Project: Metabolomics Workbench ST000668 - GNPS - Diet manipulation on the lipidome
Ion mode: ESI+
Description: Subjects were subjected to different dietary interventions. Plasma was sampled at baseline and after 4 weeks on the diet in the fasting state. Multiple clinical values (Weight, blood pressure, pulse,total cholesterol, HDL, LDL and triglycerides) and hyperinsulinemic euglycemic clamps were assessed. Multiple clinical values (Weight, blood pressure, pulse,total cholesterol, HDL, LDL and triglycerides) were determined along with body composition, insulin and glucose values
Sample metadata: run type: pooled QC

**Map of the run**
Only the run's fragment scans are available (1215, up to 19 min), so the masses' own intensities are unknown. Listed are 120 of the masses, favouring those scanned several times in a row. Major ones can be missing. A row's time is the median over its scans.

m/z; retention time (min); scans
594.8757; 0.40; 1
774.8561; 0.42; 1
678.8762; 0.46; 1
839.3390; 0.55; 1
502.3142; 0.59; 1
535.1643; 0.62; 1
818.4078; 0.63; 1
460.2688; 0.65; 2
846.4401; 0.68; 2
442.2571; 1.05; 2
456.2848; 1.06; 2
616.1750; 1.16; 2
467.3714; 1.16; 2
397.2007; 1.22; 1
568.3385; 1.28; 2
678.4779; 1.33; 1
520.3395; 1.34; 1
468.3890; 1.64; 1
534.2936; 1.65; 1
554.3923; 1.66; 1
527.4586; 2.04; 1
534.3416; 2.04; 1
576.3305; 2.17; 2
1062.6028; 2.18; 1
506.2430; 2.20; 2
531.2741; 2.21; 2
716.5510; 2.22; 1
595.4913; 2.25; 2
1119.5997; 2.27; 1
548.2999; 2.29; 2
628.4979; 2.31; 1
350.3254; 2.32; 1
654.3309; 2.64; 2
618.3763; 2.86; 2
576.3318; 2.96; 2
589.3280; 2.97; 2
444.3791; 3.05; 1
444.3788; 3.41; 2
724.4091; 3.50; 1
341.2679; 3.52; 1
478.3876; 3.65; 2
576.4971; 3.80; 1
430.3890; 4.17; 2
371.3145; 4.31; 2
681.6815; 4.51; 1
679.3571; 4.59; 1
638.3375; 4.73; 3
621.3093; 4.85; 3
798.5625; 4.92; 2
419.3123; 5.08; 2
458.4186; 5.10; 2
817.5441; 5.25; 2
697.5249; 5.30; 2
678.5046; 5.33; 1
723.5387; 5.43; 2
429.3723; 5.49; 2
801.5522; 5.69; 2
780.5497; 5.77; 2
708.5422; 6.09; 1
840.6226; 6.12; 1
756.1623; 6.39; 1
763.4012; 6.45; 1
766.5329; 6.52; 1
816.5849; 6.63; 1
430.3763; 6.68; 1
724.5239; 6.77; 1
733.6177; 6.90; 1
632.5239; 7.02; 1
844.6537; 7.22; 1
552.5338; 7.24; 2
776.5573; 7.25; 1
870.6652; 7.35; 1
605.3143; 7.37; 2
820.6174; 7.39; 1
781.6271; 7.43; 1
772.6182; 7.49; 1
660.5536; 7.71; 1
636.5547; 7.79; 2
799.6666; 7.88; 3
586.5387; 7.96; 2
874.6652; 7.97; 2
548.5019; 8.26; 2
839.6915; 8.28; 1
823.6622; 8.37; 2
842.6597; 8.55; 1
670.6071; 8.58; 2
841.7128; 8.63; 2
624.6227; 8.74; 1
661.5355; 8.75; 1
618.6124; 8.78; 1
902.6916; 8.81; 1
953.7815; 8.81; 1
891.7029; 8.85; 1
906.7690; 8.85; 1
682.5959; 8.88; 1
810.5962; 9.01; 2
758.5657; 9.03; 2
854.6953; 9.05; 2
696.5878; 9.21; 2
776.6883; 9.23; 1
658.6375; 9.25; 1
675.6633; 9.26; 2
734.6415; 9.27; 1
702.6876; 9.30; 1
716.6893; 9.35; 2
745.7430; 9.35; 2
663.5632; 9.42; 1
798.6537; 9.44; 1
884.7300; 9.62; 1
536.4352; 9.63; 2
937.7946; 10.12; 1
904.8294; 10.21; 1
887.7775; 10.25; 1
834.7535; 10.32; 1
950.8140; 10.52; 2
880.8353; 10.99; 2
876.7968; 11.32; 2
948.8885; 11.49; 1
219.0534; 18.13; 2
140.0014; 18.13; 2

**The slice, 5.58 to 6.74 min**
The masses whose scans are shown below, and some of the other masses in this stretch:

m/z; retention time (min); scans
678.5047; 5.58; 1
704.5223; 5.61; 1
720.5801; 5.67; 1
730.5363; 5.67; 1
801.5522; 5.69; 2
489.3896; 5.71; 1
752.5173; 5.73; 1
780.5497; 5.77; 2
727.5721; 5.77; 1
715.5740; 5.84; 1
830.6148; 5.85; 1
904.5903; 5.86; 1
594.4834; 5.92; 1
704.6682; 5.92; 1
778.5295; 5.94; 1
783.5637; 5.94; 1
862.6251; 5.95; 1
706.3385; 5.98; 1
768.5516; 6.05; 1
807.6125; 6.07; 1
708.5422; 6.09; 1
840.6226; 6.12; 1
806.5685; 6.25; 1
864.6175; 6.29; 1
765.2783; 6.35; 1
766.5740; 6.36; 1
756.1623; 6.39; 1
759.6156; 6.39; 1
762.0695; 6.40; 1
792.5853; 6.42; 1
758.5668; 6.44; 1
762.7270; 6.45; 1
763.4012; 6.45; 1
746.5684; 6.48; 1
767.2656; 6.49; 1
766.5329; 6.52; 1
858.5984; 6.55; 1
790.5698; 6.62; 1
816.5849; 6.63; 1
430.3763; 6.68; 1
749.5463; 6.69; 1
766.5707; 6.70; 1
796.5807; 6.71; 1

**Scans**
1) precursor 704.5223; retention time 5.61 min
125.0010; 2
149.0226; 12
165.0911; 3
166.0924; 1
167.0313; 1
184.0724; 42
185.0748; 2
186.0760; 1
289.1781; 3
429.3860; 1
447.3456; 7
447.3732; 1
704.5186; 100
phosphatidylcholine; PC 30:1; C38H74NO8P; [M+H]+.
Annotated peaks: 125.0010: C2H6O4P+; 149.0226: C8H5O3+; 165.0911: C10H13O2+; 184.0724: C5H15NO4P+; 289.1781: C18H25O3+; 704.5186: precursor

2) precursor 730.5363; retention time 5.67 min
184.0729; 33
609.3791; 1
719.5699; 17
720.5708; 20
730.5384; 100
PC 32:2, C40H76NO8P, [M+H]+; phosphatidylcholine by its class-specific fragments.
Annotated peaks: 184.0729: C5H15NO4P+; 730.5384: precursor

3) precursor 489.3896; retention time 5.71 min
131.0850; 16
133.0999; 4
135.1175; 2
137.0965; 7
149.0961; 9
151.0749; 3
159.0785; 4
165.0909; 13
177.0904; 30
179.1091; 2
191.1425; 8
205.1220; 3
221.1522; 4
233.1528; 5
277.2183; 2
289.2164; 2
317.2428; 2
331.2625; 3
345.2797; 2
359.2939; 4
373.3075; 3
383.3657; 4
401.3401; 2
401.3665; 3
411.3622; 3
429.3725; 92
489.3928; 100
Composition C31H53O4+; not identified further.
Annotated peaks: 131.0850: C10H11+; 133.0999: C10H13+; 137.0965: C9H13O+; 149.0961: C10H13O+; 165.0909: C10H13O2+; 177.0904: C11H13O2+; 191.1425: C13H19O+; 233.1528: C15H21O2+; 359.2939: C24H39O2+; 383.3657: C28H47+; 429.3725: C29H49O2+ (C2H4O2 lost); 489.3928: precursor

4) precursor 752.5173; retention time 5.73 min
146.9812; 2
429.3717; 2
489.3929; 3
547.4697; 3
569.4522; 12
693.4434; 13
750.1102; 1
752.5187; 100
Elutes with scan 2, and the two masses fit one molecule, C40H76NO8P, as [M+H]+ there and [M+Na]+ here. That would make the ion C40H76NNaO8P+.
Annotated peaks: 146.9812: C2H5NaO4P+; 693.4434: C37H67NaO8P+ (C3H9N lost); 752.5187: precursor

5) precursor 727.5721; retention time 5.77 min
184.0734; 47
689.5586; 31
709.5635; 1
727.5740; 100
SM 36:3;O2, C41H79N2O6P, [M+H]+; sphingomyelin by its class-specific fragments.
Annotated peaks: 184.0734: C5H15NO4P+; 689.5586: C38H78N2O6P+ (C3H2 lost); 727.5740: precursor

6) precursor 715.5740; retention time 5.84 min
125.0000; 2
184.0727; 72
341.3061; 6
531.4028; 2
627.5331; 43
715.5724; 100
[M+H]+ of SM 35:2;O2, C40H79N2O6P (rule-based lipid annotation). Only the total of carbons and double bonds is known.
Annotated peaks: 184.0727: C5H15NO4P+; 715.5724: precursor

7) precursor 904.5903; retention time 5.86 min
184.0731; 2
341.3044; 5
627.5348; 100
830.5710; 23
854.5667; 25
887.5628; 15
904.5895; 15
Composition C47H87NO13P+; not identified further. Class: Glycerophospholipids.
Annotated peaks: 341.3044: C21H41O3+; 627.5348: C41H71O4+; 887.5628: C47H84O13P+ (NH3 lost); 904.5895: precursor

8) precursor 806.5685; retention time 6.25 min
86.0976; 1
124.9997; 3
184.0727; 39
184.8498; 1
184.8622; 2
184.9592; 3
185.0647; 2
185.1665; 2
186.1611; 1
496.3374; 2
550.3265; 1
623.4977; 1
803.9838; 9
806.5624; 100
[M+H]+ of PC 38:6, C46H80NO8P (rule-based lipid annotation).
Annotated peaks: 124.9997: C2H6O4P+; 184.0727: C5H15NO4P+; 806.5624: precursor

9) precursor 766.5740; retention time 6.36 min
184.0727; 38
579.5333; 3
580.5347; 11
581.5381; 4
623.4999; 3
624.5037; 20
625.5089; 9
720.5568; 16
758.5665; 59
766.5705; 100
Lipid: PC O-36:5 (C44H80NO7P, [M+H]+).
Annotated peaks: 184.0727: C5H15NO4P+; 579.5333: C37H71O4+; 766.5705: precursor

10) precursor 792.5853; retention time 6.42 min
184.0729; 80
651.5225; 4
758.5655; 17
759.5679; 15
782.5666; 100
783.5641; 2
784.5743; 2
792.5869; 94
Lipid: PC O-38:6 (C46H82NO7P, [M+H]+).
Annotated peaks: 184.0729: C5H15NO4P+; 792.5869: precursor

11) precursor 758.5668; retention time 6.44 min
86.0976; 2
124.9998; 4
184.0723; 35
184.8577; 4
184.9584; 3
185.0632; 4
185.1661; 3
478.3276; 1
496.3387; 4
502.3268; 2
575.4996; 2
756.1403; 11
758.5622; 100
PC 34:2, C42H80NO8P, [M+H]+; phosphatidylcholine by its class-specific fragments.
Annotated peaks: 86.0976: C5H12N+; 124.9998: C2H6O4P+; 184.0723: C5H15NO4P+; 496.3387: C24H51NO7P+; 502.3268: C26H49NO6P+; 758.5622: precursor

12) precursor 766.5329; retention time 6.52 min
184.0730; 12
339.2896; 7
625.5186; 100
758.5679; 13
Ion formula probably C43H77NO8P+. Class: Glycerophospholipids.
Annotated peaks: 184.0730: C5H15NO4P+; 339.2896: C21H39O3+; 625.5186: C41H69O4+

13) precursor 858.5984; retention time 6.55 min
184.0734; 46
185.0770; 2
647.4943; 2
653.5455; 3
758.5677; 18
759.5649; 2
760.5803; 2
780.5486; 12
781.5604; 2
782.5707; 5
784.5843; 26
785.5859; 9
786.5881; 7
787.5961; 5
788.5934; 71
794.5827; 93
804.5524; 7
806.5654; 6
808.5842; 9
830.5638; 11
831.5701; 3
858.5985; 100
Ion C50H85NO8P+, likely [M+H-H2O]+ of C50H86NO9P; structure open.
Annotated peaks: 184.0734: C5H15NO4P+; 780.5486: C44H79NO8P+ (C6H6 lost); 782.5707: C44H81NO8P+ (C6H4 lost); 787.5961: C48H84O6P+ (C2HNO2 lost); 788.5934: C47H83NO6P+ (C3H2O2 lost); 794.5827: C49H81NO5P+ (CH2O2 + H2O lost); 804.5524: C46H79NO8P+ (C4H6 lost); 806.5654: C46H81NO8P+ (C4H4 lost); 808.5842: C46H83NO8P+ (C4H2 lost); 830.5638: C48H81NO8P+ (C2H4 lost); 858.5985: precursor

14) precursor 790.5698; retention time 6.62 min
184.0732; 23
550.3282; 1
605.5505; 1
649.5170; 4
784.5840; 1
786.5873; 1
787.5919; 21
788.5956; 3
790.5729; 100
ether phosphatidylcholine; PC O-38:7; C46H80NO7P; [M+H]+.
Annotated peaks: 184.0732: C5H15NO4P+; 605.5505: C39H73O4+; 790.5729: precursor

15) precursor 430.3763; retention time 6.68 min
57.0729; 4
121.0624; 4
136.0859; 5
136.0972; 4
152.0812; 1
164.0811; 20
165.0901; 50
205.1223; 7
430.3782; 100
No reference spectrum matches. Candidate ion formulas, none certain: C27H48N3O+ 0.33.

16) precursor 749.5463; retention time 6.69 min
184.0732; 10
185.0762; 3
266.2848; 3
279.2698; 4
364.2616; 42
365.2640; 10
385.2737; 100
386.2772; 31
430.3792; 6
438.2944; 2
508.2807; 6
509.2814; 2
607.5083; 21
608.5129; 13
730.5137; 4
Composition C44H78O7P+; not identified further. Another ion of the same compound would help confirm this.

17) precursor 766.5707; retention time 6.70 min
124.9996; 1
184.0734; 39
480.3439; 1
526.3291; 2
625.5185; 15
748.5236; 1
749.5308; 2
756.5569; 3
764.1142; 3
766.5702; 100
[M+H]+ of PC O-36:5, C44H80NO7P (rule-based lipid annotation). Sum composition; the individual chains are not resolved.
Annotated peaks: 184.0734: C5H15NO4P+; 526.3291: C28H49NO6P+; 766.5702: precursor

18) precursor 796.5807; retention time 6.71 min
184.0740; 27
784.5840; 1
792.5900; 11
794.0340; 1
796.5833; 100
Ion C45H83NO8P+, likely [M+H]+ of C45H82NO8P; structure open. Class: Glycerophospholipids.

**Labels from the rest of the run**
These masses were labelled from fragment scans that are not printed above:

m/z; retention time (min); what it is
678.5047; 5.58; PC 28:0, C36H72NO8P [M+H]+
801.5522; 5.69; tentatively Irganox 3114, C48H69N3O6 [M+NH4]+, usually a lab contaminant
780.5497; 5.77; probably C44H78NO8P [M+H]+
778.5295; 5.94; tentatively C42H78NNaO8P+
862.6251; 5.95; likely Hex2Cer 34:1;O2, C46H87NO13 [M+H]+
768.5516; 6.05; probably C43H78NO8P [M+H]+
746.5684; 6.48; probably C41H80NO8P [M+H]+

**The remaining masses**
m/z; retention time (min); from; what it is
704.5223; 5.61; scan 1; PC 30:1, C38H74NO8P [M+H]+
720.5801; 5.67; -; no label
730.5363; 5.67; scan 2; PC 32:2, C40H76NO8P [M+H]+
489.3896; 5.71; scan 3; C31H53O4+
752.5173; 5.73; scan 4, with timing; probably [M+Na]+ of the molecule that gives 730.5363 (PC 32:2)
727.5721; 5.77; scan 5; SM 36:3;O2, C41H79N2O6P [M+H]+
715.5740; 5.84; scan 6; SM 35:2;O2, C40H79N2O6P [M+H]+
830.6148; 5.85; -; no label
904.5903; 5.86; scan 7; C47H87NO13P+
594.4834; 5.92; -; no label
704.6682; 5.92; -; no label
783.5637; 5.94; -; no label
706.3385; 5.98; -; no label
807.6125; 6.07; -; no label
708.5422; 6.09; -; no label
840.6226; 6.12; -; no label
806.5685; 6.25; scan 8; PC 38:6, C46H80NO8P [M+H]+
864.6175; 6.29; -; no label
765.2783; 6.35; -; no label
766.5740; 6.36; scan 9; PC O-36:5, C44H80NO7P [M+H]+
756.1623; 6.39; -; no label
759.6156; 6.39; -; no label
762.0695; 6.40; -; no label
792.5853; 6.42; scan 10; PC O-38:6, C46H82NO7P [M+H]+
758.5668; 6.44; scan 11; PC 34:2, C42H80NO8P [M+H]+
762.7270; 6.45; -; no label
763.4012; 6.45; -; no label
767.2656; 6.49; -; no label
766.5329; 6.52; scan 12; tentatively C43H77NO8P+
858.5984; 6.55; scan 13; probably C50H86NO9P [M+H-H2O]+
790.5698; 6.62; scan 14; PC O-38:7, C46H80NO7P [M+H]+
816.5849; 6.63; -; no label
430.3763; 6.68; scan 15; no label
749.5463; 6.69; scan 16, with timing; probably [M+H-NH3]+ of the molecule that gives 766.5707 (PC O-36:5)
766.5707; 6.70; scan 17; PC O-36:5, C44H80NO7P [M+H]+
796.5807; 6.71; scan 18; probably C45H82NO8P [M+H]+

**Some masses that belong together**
- At 5.67 min, 2 masses probably come from one molecule, PC 32:2 (C40H76NO8P): 730.5363 [M+H]+ and 752.5173 [M+Na]+.
- At 6.70 min, 2 masses probably come from one molecule, PC O-36:5 (C44H80NO7P): 766.5707 [M+H]+ and 749.5463 [M+H-NH3]+.